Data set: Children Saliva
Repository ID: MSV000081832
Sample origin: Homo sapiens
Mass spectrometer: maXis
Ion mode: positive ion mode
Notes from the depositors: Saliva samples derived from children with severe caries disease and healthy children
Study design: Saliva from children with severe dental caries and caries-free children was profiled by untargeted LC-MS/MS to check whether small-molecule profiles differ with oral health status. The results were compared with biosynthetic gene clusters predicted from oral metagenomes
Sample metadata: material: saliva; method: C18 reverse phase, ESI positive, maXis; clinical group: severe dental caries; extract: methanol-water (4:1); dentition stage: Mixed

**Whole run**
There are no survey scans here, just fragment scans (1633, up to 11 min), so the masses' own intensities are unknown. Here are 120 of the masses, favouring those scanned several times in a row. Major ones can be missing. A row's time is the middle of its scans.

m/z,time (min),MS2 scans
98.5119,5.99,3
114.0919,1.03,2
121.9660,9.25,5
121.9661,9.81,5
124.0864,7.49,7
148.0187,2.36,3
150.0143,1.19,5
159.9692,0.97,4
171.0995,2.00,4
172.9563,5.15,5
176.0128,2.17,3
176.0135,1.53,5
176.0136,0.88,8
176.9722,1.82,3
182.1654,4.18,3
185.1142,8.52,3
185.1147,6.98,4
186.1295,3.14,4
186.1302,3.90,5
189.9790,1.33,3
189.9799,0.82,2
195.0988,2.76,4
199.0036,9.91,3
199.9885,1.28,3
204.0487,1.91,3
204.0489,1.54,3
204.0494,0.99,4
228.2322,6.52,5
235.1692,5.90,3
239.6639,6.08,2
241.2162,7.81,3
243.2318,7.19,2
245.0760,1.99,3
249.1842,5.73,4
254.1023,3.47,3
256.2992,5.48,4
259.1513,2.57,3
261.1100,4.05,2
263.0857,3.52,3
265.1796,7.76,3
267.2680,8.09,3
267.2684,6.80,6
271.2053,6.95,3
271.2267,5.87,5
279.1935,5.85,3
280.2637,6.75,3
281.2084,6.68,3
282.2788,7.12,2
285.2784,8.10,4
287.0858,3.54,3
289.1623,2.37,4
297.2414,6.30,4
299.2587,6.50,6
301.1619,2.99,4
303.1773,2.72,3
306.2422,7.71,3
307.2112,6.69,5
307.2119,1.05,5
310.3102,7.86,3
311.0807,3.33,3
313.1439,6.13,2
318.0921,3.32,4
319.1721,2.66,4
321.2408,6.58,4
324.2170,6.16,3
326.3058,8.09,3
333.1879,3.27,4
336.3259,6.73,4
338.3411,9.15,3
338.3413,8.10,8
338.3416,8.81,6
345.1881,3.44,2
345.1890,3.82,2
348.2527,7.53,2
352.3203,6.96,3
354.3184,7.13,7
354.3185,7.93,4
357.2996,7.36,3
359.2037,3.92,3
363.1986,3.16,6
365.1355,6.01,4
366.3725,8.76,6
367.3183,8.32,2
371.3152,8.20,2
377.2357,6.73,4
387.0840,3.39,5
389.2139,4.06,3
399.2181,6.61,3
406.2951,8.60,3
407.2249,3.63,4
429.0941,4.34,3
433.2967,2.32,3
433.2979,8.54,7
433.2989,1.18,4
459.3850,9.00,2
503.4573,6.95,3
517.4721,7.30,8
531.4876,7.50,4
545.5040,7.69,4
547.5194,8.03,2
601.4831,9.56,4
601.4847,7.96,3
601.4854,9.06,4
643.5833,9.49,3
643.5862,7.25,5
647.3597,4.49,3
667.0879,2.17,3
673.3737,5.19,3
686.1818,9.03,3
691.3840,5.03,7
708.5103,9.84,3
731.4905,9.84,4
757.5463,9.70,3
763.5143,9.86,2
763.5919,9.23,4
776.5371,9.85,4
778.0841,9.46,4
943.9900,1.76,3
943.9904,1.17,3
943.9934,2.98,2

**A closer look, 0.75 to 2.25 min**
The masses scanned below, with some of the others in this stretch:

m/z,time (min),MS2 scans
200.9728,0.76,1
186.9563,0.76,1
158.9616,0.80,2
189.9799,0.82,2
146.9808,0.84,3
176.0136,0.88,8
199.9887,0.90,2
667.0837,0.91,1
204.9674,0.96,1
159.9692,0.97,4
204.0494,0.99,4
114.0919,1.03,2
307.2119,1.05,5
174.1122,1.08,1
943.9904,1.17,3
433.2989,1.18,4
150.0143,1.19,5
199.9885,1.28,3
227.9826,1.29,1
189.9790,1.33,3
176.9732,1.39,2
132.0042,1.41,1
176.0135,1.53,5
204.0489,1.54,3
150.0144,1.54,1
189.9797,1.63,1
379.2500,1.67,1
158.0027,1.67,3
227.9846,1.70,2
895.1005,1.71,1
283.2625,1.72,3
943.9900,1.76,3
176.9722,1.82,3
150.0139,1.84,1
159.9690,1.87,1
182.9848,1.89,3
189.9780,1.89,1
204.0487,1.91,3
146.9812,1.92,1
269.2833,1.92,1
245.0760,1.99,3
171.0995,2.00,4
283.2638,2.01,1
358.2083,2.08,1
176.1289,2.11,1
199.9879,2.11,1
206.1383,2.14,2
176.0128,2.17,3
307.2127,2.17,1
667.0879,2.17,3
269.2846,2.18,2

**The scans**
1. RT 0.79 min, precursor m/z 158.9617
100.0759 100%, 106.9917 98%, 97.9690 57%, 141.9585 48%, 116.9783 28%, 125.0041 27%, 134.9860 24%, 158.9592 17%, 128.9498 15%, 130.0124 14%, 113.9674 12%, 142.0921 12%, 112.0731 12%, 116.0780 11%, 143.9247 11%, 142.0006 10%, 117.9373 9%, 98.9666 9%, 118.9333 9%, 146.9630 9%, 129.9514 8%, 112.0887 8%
Reads as salt cluster ion. This scan alone may not settle the call. (p = 0.74)

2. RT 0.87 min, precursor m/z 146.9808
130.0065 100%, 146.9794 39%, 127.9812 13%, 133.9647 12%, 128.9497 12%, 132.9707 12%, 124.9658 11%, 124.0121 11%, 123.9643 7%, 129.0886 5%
Reads as inorganic or metal-containing ion. This scan alone may not settle the call. (p = 0.59)

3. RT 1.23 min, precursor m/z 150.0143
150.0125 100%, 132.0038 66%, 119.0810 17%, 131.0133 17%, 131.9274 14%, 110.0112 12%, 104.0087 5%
Mass differences fit H2O to 132.0038. No confident formula. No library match.

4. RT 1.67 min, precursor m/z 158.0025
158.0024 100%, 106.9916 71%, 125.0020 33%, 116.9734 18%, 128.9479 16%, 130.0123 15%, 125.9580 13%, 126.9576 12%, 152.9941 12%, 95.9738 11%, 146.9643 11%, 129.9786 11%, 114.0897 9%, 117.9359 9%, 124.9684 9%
Reads as inorganic or metal-containing ion. This scan alone may not settle the call. (p = 0.77)

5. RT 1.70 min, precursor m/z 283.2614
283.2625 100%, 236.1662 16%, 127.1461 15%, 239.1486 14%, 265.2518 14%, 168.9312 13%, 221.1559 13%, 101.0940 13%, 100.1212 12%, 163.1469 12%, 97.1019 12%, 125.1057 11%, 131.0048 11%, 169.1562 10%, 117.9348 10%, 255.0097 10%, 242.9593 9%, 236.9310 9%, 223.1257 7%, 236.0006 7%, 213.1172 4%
Tentative composition C18H35O2+. This scan alone may not settle the call. Much of the strong signal is not assigned to this ion.

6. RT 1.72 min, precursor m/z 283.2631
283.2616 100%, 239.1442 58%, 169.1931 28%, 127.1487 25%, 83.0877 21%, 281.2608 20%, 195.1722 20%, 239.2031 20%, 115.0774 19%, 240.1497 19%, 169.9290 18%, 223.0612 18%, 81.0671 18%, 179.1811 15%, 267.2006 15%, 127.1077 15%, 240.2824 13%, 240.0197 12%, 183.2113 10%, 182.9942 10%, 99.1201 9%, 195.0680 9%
Tentative composition C18H35O2+. Much of the strong signal is not assigned to this ion.

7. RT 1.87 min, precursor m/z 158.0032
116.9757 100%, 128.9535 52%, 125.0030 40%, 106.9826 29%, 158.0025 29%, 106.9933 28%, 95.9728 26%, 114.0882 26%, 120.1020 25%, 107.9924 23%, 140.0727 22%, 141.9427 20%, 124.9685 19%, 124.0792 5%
Reads as inorganic or metal-containing ion. This scan alone may not settle the call. (p = 0.61)

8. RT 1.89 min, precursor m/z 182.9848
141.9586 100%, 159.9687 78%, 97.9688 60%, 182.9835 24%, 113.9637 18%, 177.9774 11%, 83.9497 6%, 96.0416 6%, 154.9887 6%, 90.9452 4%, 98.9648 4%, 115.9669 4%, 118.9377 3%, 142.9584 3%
Reads as inorganic or metal-containing ion. (p = 0.80)

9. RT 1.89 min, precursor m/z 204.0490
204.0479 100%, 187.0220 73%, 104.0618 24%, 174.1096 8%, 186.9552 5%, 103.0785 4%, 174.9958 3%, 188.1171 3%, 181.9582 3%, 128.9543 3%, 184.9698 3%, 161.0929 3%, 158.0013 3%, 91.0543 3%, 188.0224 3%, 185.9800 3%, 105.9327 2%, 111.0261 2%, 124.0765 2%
Ion formula C8H11FNO2S+; adduct and structure open. (p = 0.97). Likely class: Benzene and substituted derivatives. This scan alone may not settle the call.
Peak formulas, by exact mass: 104.0618 C8H8+•; 187.0220 C8H8FO2S+ loss of NH3; 204.0479 C8H11FNO2S+ (precursor)

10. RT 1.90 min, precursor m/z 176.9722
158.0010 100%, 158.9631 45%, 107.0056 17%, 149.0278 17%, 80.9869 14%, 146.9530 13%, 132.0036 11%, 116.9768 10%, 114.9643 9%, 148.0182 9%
Tentative composition CH7O6P2+.

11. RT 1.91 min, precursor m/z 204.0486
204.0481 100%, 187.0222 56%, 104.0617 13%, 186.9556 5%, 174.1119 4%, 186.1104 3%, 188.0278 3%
Ion formula C8H11FNO2S+; adduct and structure open. (p = 0.93). Likely class: Benzene and substituted derivatives. This scan alone may not settle the call.
Peak formulas, by exact mass: 104.0617 C8H8+•; 187.0222 C8H8FO2S+ loss of NH3; 204.0481 C8H11FNO2S+ (precursor)

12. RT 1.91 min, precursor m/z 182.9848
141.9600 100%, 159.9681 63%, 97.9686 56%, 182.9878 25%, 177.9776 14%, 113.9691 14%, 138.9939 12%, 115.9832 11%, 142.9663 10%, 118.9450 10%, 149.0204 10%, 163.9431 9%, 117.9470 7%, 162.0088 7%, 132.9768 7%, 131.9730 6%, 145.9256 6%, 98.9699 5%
Reads as inorganic or metal-containing ion. (p = 0.80)

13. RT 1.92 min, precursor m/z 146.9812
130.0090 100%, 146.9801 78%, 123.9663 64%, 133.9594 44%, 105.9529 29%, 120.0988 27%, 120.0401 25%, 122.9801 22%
Reads as inorganic or metal-containing ion. (p = 0.80)

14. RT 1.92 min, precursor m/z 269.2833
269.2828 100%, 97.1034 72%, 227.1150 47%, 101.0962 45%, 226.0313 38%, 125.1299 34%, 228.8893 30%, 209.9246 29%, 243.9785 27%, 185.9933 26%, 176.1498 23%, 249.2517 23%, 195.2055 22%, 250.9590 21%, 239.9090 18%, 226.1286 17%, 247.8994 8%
Tentative composition C18H37O+. Much of the strong signal is not assigned to this ion.

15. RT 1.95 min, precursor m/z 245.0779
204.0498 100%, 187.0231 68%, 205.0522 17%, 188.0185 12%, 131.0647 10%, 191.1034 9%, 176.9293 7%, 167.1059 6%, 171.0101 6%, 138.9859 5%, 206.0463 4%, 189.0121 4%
Formula candidates: C9H13N2O6+ 0.16. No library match.

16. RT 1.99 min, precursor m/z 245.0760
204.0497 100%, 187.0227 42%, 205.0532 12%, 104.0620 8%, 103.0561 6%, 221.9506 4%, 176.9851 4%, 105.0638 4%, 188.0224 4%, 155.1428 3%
[M+CH3CN+H]+ of C8H10FNO2S; a weak lead is 4-(2-Aminoethyl)benzenesulfonyl fluoride, NCCc1ccc(S(=O)(=O)F)cc1 or something close to it. This ion alone may not settle the call. (p = 0.53).
Peak formulas, by exact mass: 103.0561 C5H8FO+; 187.0227 C8H8FO2S+ loss of C2H6N2; 204.0497 C8H11FNO2S+ loss of C2H3N

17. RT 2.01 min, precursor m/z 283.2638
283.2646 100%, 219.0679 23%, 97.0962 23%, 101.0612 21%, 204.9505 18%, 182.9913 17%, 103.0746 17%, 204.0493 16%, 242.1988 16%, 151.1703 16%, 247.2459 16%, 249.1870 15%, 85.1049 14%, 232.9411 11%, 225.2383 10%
C18H35O2+; most likely C18H34O2 as [M+H]+. No structure assigned. Much of the strong signal is not assigned to this ion.

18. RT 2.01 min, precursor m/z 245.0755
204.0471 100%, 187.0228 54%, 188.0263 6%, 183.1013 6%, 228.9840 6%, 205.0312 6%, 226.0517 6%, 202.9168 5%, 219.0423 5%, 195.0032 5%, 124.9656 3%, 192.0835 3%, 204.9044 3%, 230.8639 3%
Tentative composition C10H14FN2O2S+. This ion alone may not settle the call.

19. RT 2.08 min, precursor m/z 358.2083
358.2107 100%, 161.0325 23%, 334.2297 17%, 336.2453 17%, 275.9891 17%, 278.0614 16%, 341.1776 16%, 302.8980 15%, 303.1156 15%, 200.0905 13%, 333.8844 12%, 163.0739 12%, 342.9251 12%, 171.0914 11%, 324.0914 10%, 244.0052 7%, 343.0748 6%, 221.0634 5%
Tentative composition C15H28N5O5+. This scan alone may not settle the call.

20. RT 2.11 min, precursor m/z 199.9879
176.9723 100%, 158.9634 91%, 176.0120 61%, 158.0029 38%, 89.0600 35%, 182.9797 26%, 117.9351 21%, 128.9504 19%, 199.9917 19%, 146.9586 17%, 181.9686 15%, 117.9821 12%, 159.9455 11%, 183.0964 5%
Reads as inorganic or metal-containing ion. This scan alone may not settle the call. (p = 0.74)

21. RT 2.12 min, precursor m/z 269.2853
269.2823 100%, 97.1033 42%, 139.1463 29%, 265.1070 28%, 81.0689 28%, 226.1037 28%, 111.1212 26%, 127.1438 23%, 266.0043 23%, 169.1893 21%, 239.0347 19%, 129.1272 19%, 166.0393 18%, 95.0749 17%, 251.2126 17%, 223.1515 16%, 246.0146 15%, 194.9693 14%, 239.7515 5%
Tentative composition C18H37O+. Much of the strong signal is not assigned to this ion.

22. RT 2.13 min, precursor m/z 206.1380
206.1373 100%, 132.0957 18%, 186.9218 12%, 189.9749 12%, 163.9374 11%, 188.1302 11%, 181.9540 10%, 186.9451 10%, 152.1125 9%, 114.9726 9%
Tentative composition C9H20NO4+. This scan alone may not settle the call.

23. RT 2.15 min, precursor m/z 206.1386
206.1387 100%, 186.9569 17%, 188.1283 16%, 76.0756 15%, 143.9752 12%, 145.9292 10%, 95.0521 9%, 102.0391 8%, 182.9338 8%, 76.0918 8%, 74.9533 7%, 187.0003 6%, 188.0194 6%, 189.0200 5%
Tentative composition C9H20NO4+.

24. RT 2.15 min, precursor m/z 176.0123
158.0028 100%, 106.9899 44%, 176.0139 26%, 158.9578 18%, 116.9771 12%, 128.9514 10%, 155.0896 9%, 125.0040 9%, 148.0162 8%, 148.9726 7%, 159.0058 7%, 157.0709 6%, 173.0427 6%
Probably not a sample metabolite as such: iron adduct ion, FeC5H12O3+. This scan alone may not settle the call. (p = 0.57)

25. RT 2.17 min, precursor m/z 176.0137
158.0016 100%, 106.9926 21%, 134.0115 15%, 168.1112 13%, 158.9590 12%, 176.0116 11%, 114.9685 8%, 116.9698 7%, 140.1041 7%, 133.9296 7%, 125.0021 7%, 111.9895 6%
Probably not a sample metabolite as such: iron adduct ion, FeC5H12O3+. This scan alone may not settle the call. (p = 0.70)

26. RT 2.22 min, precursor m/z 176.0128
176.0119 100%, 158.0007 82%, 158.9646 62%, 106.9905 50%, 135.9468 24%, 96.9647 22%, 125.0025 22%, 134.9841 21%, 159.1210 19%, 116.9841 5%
Probably not a sample metabolite as such: iron adduct ion, FeC5H12O3+. This scan alone may not settle the call. (p = 0.72)

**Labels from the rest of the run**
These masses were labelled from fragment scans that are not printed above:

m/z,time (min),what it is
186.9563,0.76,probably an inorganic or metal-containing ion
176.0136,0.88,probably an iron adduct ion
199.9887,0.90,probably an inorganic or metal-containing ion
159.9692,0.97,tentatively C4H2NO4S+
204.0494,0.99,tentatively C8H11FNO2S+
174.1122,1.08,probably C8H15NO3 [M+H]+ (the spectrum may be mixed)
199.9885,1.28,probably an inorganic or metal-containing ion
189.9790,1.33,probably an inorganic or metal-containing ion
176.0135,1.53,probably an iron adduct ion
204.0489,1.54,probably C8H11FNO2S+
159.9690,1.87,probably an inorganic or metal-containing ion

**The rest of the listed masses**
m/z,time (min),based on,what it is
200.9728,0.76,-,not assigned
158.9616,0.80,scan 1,probably a salt cluster ion
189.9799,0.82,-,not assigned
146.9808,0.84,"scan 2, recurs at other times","probably an inorganic or metal-containing ion (perhaps background, or a peak's tail)"
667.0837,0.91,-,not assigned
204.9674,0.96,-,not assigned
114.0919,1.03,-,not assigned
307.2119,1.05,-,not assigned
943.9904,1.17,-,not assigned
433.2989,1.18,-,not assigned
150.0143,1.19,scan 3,not assigned
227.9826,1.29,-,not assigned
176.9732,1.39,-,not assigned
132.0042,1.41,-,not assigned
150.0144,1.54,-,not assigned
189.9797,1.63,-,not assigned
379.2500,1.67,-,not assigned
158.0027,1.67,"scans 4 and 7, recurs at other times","probably an inorganic or metal-containing ion (perhaps background, or a peak's tail)"
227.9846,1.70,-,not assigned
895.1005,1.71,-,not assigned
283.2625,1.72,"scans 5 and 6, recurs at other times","tentatively C18H35O2+ (the spectrum may be mixed) (perhaps background, or a peak's tail)"
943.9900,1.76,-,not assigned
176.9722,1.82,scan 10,tentatively CH7O6P2+
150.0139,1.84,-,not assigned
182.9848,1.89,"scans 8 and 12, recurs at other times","probably an inorganic or metal-containing ion (perhaps background, or a peak's tail)"
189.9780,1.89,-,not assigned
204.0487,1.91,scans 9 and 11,probably C8H11FNO2S+
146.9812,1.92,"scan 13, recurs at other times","probably an inorganic or metal-containing ion (perhaps background, or a peak's tail)"
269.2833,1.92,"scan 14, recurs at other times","tentatively C18H37O+ (the spectrum may be mixed) (perhaps background, or a peak's tail)"
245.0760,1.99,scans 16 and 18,"tentatively 4-(2-Aminoethyl)benzenesulfonyl fluoride or an isomer, C8H10FNO2S [M+CH3CN+H]+, usually a lab contaminant"
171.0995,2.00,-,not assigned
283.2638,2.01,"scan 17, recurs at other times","probably C18H34O2 [M+H]+ (the spectrum may be mixed) (perhaps background, or a peak's tail)"
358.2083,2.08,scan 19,tentatively C15H28N5O5+
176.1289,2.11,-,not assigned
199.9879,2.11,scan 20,probably an inorganic or metal-containing ion
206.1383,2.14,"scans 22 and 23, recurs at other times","tentatively C9H20NO4+ (perhaps background, or a peak's tail)"
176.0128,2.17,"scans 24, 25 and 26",probably an iron adduct ion
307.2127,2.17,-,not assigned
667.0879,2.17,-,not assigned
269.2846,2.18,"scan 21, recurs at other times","tentatively C18H37O+ (the spectrum may be mixed) (perhaps background, or a peak's tail)"